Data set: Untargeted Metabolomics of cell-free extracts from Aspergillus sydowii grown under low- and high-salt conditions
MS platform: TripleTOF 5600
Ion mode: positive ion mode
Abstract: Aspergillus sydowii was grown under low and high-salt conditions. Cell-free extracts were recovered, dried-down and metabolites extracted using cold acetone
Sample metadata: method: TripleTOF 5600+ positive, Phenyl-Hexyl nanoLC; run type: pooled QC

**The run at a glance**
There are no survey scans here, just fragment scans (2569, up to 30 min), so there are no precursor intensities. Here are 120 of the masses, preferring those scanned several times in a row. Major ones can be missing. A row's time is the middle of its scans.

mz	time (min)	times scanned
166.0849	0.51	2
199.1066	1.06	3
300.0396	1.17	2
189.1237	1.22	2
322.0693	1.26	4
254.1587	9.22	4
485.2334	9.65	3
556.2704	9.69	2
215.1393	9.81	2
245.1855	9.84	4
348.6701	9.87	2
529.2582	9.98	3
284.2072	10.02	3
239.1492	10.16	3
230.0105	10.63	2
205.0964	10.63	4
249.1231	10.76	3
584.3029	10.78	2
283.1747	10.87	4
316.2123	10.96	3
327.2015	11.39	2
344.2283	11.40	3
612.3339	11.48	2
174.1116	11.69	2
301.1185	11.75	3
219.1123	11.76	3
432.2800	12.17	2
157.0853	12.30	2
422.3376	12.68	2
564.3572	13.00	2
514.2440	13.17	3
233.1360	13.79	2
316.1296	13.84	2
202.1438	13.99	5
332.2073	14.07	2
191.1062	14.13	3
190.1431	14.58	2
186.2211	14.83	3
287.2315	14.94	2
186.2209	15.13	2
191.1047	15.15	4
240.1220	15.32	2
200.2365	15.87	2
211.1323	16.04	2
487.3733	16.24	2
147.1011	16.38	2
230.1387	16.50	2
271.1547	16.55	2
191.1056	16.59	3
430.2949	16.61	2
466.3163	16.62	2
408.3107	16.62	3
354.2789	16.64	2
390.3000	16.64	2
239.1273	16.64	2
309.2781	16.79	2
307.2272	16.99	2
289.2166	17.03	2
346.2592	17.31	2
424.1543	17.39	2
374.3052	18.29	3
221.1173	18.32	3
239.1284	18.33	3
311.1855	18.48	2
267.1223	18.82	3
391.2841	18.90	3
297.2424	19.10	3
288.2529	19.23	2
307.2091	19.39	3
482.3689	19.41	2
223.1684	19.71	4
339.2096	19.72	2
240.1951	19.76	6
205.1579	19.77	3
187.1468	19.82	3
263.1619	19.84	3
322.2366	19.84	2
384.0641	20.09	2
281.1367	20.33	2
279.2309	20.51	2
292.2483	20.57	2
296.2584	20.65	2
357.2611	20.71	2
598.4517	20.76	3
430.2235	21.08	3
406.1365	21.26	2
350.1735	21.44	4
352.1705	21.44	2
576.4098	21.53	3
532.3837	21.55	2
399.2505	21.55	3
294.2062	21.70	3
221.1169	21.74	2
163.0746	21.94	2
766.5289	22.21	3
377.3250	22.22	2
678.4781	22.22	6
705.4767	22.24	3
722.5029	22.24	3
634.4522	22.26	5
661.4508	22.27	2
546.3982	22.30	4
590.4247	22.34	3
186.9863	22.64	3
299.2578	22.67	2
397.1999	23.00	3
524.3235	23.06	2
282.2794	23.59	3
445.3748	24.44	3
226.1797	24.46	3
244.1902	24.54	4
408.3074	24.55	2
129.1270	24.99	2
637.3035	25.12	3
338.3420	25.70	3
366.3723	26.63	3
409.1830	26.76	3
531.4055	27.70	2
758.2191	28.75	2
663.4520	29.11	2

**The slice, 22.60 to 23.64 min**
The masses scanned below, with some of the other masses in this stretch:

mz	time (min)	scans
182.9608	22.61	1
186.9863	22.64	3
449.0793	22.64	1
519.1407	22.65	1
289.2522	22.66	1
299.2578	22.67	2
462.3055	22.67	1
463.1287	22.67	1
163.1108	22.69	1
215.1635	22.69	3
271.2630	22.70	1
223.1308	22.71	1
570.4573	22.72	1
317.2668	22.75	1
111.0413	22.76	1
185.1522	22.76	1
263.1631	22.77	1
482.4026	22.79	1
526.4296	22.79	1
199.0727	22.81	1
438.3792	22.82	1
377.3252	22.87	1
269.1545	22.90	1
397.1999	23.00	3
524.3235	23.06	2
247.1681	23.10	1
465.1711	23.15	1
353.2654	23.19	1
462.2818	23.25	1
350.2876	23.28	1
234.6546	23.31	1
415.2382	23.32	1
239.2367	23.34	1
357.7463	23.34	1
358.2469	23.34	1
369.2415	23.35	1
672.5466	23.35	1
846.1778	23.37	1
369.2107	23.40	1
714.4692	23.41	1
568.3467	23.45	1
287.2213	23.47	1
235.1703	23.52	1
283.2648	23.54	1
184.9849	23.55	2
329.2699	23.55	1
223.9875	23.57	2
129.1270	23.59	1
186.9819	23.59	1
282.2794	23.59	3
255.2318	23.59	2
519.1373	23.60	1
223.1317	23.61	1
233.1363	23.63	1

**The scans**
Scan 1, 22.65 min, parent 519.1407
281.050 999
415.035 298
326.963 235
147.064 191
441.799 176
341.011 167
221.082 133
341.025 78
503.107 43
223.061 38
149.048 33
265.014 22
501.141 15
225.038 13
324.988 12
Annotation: Reads as siloxane background ion.

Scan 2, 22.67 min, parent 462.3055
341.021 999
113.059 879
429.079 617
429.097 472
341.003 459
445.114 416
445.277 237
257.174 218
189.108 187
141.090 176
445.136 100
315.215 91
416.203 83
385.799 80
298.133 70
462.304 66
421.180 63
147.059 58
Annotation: Best ion formula, uncertain: C23H44NO8+. Some main peaks are unassigned, so the spectrum may be mixed.

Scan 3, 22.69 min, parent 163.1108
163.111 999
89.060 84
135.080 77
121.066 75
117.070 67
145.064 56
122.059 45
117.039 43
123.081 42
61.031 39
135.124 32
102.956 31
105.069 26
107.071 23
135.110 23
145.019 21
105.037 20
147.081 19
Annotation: Best ion formula, uncertain: C11H15O+.

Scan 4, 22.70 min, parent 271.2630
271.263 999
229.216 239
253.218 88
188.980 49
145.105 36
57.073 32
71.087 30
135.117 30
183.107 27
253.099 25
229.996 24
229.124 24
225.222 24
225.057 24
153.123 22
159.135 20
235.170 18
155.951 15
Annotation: Best ion formula, uncertain: C17H35O2+. May be an in-source fragment.
Fragment ions: 271.263: C17H35O2+ (precursor); 229.216: C14H29O2+ (C3H6 lost); 225.222: C15H29O+ (C2H6O lost); 135.117: C10H15+; 71.087: C5H11+

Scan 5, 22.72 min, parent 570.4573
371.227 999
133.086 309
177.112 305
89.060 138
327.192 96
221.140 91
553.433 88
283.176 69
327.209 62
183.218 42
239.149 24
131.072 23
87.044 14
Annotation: Ion C29H64NO9+, likely [M+NH4]+ of C29H60O9; structure open.
Chance of each structure for C29H60O9 [M+NH4]+: 0.23 CCCCCCCCCCCC(C)OCCOCCOCCOCCOCCOCCOCCOCCO; 0.06 CCCCCCCCCCCCCOCCOCCOCCOCCOCCOCCOCCOCCO; 0.03 CCCCCCC(CCCCCC)OCCOCCOCCOCCOCCOCCOCCOCCO (in silico); 0.68 other
Fragment ions: 553.433: C29H61O9+ (NH3 lost); 371.227: C16H35O9+ (C13H29N lost); 283.176: C12H27O7+; 221.140: C10H21O5+; 177.112: C8H17O4+; 133.086: C6H13O3+; 89.060: C4H9O2+

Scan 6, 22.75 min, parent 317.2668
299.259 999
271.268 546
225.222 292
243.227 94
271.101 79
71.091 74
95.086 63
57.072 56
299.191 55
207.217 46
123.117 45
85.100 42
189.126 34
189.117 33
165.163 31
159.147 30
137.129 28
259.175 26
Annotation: Tentatively the lipid MG 15:0 (C18H36O4, [M+H]+).
Fragment ions: 299.259: C18H35O3+ (H2O lost); 225.222: C15H29O+ (C3H8O3 lost); 123.117: C9H15+; 95.086: C7H11+; 85.100: C6H13+

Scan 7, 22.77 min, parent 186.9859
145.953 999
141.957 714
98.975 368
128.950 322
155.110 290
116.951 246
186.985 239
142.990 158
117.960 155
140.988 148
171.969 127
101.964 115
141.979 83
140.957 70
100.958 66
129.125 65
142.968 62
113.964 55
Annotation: Reads as inorganic or metal-containing ion.

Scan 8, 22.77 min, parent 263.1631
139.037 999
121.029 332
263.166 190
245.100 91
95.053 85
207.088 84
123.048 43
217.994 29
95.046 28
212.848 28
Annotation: Best ion formula, uncertain: C16H23O3+.

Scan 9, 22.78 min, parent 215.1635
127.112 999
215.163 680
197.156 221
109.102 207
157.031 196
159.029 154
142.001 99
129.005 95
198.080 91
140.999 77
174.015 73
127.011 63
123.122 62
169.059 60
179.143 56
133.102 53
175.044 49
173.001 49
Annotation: Ion C12H23O3+, likely [M+H]+ of C12H22O3; structure open.
Fragment ions: 215.163: C12H23O3+ (precursor); 197.156: C12H21O2+ (H2O lost); 179.143: C12H19O+ (2 H2O lost); 133.102: C10H13+; 127.112: C8H15O+ (C4H8O2 lost); 109.102: C8H13+ (C4H10O3 lost)

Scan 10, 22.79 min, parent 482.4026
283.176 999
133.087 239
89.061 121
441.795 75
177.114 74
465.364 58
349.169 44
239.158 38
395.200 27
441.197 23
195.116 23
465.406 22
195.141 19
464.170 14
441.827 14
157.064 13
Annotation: Ion C25H56NO7+, likely [M+NH4]+ of C25H52O7; structure open. Likely class: Organooxygen compounds.
Chance of each structure for C25H52O7 [M+NH4]+: 0.20 CCCCCCCCCCCCCOCCOCCOCCOCCOCCOCCO; 0.07 CCCCCCCCCCCC(C)OCCOCCOCCOCCOCCOCCO (in silico); 0.73 other
Fragment ions: 283.176: C12H27O7+ (C13H29N lost)

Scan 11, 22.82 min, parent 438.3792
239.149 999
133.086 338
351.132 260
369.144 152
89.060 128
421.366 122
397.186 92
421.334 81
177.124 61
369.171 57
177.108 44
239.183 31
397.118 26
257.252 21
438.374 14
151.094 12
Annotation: Ion C23H52NO6+, likely [M+NH4]+ of C23H48O6; structure open. Likely class: Organooxygen compounds.
Chance of each structure for C23H48O6 [M+NH4]+: 0.11 2-[2-[2-[2-(2-tridecoxyethoxy)ethoxy]ethoxy]ethoxy]ethanol, CCCCCCCCCCCCCOCCOCCOCCOCCOCCO; 0.09 CCCCCCCCCCCC(C)OCCOCCOCCOCCOCCO (in silico); 0.80 other
Fragment ions: 239.149: C10H23O6+ (C13H29N lost)

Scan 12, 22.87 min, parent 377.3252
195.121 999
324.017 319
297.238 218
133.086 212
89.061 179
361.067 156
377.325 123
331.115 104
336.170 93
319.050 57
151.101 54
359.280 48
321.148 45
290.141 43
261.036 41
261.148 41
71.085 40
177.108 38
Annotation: Best ion formula, uncertain: C21H45O5+. Likely class: Organooxygen compounds.
Chance of each structure for C21H44O5 [M+H]+: 0.38 2-[2-[2-(2-tridecoxyethoxy)ethoxy]ethoxy]ethanol, CCCCCCCCCCCCCOCCOCCOCCOCCO; 0.62 other
Fragment ions: 377.325: C21H45O5+ (precursor); 195.121: C8H19O5+ (C13H26 lost); 71.085: C5H11+

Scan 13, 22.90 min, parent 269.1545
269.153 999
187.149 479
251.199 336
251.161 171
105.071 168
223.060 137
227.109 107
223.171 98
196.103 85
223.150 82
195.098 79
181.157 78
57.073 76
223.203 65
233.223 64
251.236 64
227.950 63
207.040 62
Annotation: Losses from the precursor: C3H6 to 227.109, CH2O2 to 223.150. Small ions: 105.071 C8H9+.

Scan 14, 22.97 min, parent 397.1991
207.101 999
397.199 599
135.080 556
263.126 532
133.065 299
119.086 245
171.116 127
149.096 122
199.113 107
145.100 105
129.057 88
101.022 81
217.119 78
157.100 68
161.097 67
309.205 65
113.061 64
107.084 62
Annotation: Best ion formula, uncertain: C24H29O5+.
Chance of each structure for C24H30O6 [M+H-H2O]+: 0.10 Dimethyldibenzylidene sorbitol, Cc1ccc(C2OC3COC(c4ccc(C)c(C)c4)OC3C(C(O)CO)O2)cc1C; 0.03 Cc1cc(C)cc(C2OC3COC(c4cc(C)cc(C)c4)OC3C(C(O)CO)O2)c1; 0.87 other
Fragment ions: 397.199: C24H29O5+ (precursor); 263.126: C15H19O4+ (C9H10O lost); 207.101: C12H15O3+ (C12H14O2 lost); 199.113: C14H15O+ (C10H14O4 lost); 171.116: C13H15+; 161.097: C11H13O+; 157.100: C12H13+; 149.096: C10H13O+; 145.100: C11H13+; 135.080: C9H11O+; 133.065: C9H9O+; 119.086: C9H11+; 113.061: C6H9O2+; 107.084: C8H11+; 101.022: C4H5O3+

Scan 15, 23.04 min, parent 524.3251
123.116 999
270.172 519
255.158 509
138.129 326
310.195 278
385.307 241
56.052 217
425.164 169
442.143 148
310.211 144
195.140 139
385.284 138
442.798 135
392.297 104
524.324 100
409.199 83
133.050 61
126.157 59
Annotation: Best ion formula, uncertain: C28H46NO8+.
Fragment ions: 524.324: C28H46NO8+ (precursor); 392.297: C27H38NO+; 385.307: C26H41O2+ (C2H5NO6 lost); 270.172: C14H24NO4+; 255.158: C14H23O4+; 195.140: C12H19O2+; 138.129: C9H16N+; 133.050: C5H9O4+; 123.116: C9H15+

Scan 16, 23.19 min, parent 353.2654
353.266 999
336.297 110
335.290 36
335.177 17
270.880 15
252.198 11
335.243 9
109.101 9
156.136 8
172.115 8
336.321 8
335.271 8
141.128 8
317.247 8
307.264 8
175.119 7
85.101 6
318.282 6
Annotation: The ion is C19H38NaO4+. This ion alone may not settle the call.

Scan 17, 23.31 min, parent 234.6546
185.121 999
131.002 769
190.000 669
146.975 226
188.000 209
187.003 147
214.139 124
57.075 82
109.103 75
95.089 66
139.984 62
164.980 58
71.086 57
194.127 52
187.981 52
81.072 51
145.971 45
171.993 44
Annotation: No annotation.

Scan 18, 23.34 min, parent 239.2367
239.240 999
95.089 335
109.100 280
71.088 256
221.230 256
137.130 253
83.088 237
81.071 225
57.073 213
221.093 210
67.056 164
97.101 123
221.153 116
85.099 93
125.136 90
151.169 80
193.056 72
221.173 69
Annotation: Best ion formula, uncertain: C16H31O+.

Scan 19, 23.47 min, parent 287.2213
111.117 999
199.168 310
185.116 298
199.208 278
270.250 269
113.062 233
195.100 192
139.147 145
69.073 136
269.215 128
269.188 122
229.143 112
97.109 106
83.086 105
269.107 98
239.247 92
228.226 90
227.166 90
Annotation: The ion is C16H31O4+.
Chance of each structure for C16H30O4 [M+H]+: 0.21 2,2,4-Trimethyl-1,3-pentadienol diisobutyrate, CC(C)C(=O)OCC(C)(C)C(OC(=O)C(C)C)C(C)C; 0.08 2,4,4-trimethylpentane-1,3-diyl bis(2-methylpropanoate), CC(C)C(=O)OCC(C)C(OC(=O)C(C)C)C(C)(C)C; 0.03 [2,2,4-trimethyl-3-(2-methylpropanoyloxy)pentyl] butanoate, CCCC(=O)OCC(C)(C)C(OC(=O)C(C)C)C(C)C; 0.68 other
Fragment ions: 229.143: C12H21O4+ (C4H10 lost); 227.166: C13H23O3+ (C3H8O lost); 199.208: C13H27O+ (C3H4O3 lost); 199.168: C12H23O2+ (C4H8O2 lost); 185.116: C10H17O3+ (C6H14O lost); 113.062: C6H9O2+ (C10H22O2 lost); 111.117: C8H15+ (C8H16O4 lost); 83.086: C6H11+

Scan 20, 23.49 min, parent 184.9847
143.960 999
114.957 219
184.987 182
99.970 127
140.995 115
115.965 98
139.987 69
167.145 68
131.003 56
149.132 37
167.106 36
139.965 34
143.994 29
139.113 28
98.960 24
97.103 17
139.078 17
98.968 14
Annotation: Reads as inorganic or metal-containing ion.

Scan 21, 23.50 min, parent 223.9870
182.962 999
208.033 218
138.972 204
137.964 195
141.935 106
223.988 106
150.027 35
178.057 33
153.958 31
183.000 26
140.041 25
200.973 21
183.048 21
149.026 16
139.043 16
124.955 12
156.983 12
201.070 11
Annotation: Reads as inorganic or metal-containing ion.

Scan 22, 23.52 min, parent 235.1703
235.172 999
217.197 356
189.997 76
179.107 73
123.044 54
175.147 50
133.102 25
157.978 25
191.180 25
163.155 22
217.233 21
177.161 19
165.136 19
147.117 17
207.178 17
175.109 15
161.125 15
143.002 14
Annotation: Best ion formula, uncertain: C15H23O2+. May be an in-source fragment.

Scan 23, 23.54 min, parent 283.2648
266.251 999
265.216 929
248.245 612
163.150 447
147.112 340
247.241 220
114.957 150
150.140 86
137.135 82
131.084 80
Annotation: Unknown.

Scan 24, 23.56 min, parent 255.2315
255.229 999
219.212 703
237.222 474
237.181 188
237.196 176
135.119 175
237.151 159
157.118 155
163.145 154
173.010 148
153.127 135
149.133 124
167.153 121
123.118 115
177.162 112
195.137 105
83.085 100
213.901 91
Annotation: Losses from the precursor: H2O to 237.222, 2 H2O to 219.212. Formula candidates: C16H31O2+, score 0.86. Under C16H31O2+: fragment formulas: 237.222 C16H29O+, 219.212 C16H27+, 177.162 C13H21+, 153.127 C10H17O+, 135.119 C10H15+, 123.118 C9H15+, 83.085 C6H11+.

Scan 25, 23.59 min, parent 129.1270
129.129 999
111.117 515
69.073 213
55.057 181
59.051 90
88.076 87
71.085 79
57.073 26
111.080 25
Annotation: Best ion formula, uncertain: C8H17O+. May be an in-source fragment.
Fragment ions: 129.129: C8H17O+ (precursor); 111.117: C8H15+ (H2O lost); 71.085: C5H11+ (C3H6O lost)

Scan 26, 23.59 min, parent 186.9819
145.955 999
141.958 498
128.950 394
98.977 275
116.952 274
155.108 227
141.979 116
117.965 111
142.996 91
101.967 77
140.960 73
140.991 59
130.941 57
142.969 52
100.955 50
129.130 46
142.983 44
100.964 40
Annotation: Reads as inorganic or metal-containing ion.

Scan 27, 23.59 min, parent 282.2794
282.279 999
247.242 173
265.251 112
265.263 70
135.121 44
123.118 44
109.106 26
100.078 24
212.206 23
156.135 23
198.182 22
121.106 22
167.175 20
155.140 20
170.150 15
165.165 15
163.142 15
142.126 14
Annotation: The ion is C18H36NO+.
Fragment ions: 282.279: C18H36NO+ (precursor); 265.251: C18H33O+ (NH3 lost); 247.242: C18H31+ (H2O + NH3 lost); 165.165: C12H21+ (C6H15NO lost); 123.118: C9H15+ (C9H21NO lost)

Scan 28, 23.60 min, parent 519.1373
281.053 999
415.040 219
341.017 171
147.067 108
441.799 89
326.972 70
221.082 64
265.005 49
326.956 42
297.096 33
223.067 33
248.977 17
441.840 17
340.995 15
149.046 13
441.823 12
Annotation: Reads as siloxane background ion.

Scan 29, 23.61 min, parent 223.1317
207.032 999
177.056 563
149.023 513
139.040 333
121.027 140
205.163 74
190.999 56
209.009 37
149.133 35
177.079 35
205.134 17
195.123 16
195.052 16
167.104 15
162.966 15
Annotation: Ion C13H19O3+, likely [M+H]+ of C13H18O3; structure open. Some main peaks are unassigned, so the spectrum may be mixed.

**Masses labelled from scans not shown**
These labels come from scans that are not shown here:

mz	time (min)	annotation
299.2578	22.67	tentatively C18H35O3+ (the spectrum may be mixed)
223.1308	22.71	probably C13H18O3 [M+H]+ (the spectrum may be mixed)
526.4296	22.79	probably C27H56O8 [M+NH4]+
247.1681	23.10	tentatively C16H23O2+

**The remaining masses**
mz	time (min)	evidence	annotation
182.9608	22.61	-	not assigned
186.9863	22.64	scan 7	probably an inorganic or metal-containing ion
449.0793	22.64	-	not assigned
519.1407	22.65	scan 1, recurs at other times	probably a siloxane background ion (perhaps background, or a peak's tail)
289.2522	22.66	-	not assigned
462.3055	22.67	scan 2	tentatively C23H44NO8+ (the spectrum may be mixed)
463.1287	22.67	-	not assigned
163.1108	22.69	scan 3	tentatively C11H15O+
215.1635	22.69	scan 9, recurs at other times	probably C12H22O3 [M+H]+ (perhaps background, or a peak's tail)
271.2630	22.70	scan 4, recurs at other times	tentatively C17H35O2+ (perhaps background, or a peak's tail)
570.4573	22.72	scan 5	probably C29H60O9 [M+NH4]+
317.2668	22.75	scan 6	tentatively MG 15:0, C18H36O4 [M+H]+
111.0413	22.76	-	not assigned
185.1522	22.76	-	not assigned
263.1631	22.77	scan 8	tentatively C16H23O3+
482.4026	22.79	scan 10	probably C25H52O7 [M+NH4]+
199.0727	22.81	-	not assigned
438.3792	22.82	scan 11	probably C23H48O6 [M+NH4]+
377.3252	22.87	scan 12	tentatively C21H45O5+
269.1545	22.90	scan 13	not assigned
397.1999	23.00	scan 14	tentatively C24H29O5+
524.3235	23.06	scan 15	tentatively C28H46NO8+
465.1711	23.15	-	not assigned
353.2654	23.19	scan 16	probably C19H38NaO4+
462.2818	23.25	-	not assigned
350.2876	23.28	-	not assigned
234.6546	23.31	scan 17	not assigned
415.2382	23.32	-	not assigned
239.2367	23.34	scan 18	tentatively C16H31O+
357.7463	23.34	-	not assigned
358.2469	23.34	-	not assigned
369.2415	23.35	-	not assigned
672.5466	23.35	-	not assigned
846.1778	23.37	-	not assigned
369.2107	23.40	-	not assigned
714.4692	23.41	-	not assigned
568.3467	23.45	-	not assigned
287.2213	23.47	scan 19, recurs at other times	C16H31O4+ (perhaps background, or a peak's tail)
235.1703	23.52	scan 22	tentatively C15H23O2+
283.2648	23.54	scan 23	not assigned
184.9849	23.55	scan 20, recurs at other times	probably an inorganic or metal-containing ion (perhaps background, or a peak's tail)
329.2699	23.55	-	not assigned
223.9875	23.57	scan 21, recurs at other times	probably an inorganic or metal-containing ion (perhaps background, or a peak's tail)
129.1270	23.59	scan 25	tentatively C8H17O+
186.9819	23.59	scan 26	probably an inorganic or metal-containing ion
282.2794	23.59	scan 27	C18H36NO+
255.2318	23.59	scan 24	not assigned
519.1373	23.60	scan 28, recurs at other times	probably a siloxane background ion (perhaps background, or a peak's tail)
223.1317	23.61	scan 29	probably C13H18O3 [M+H]+ (the spectrum may be mixed)
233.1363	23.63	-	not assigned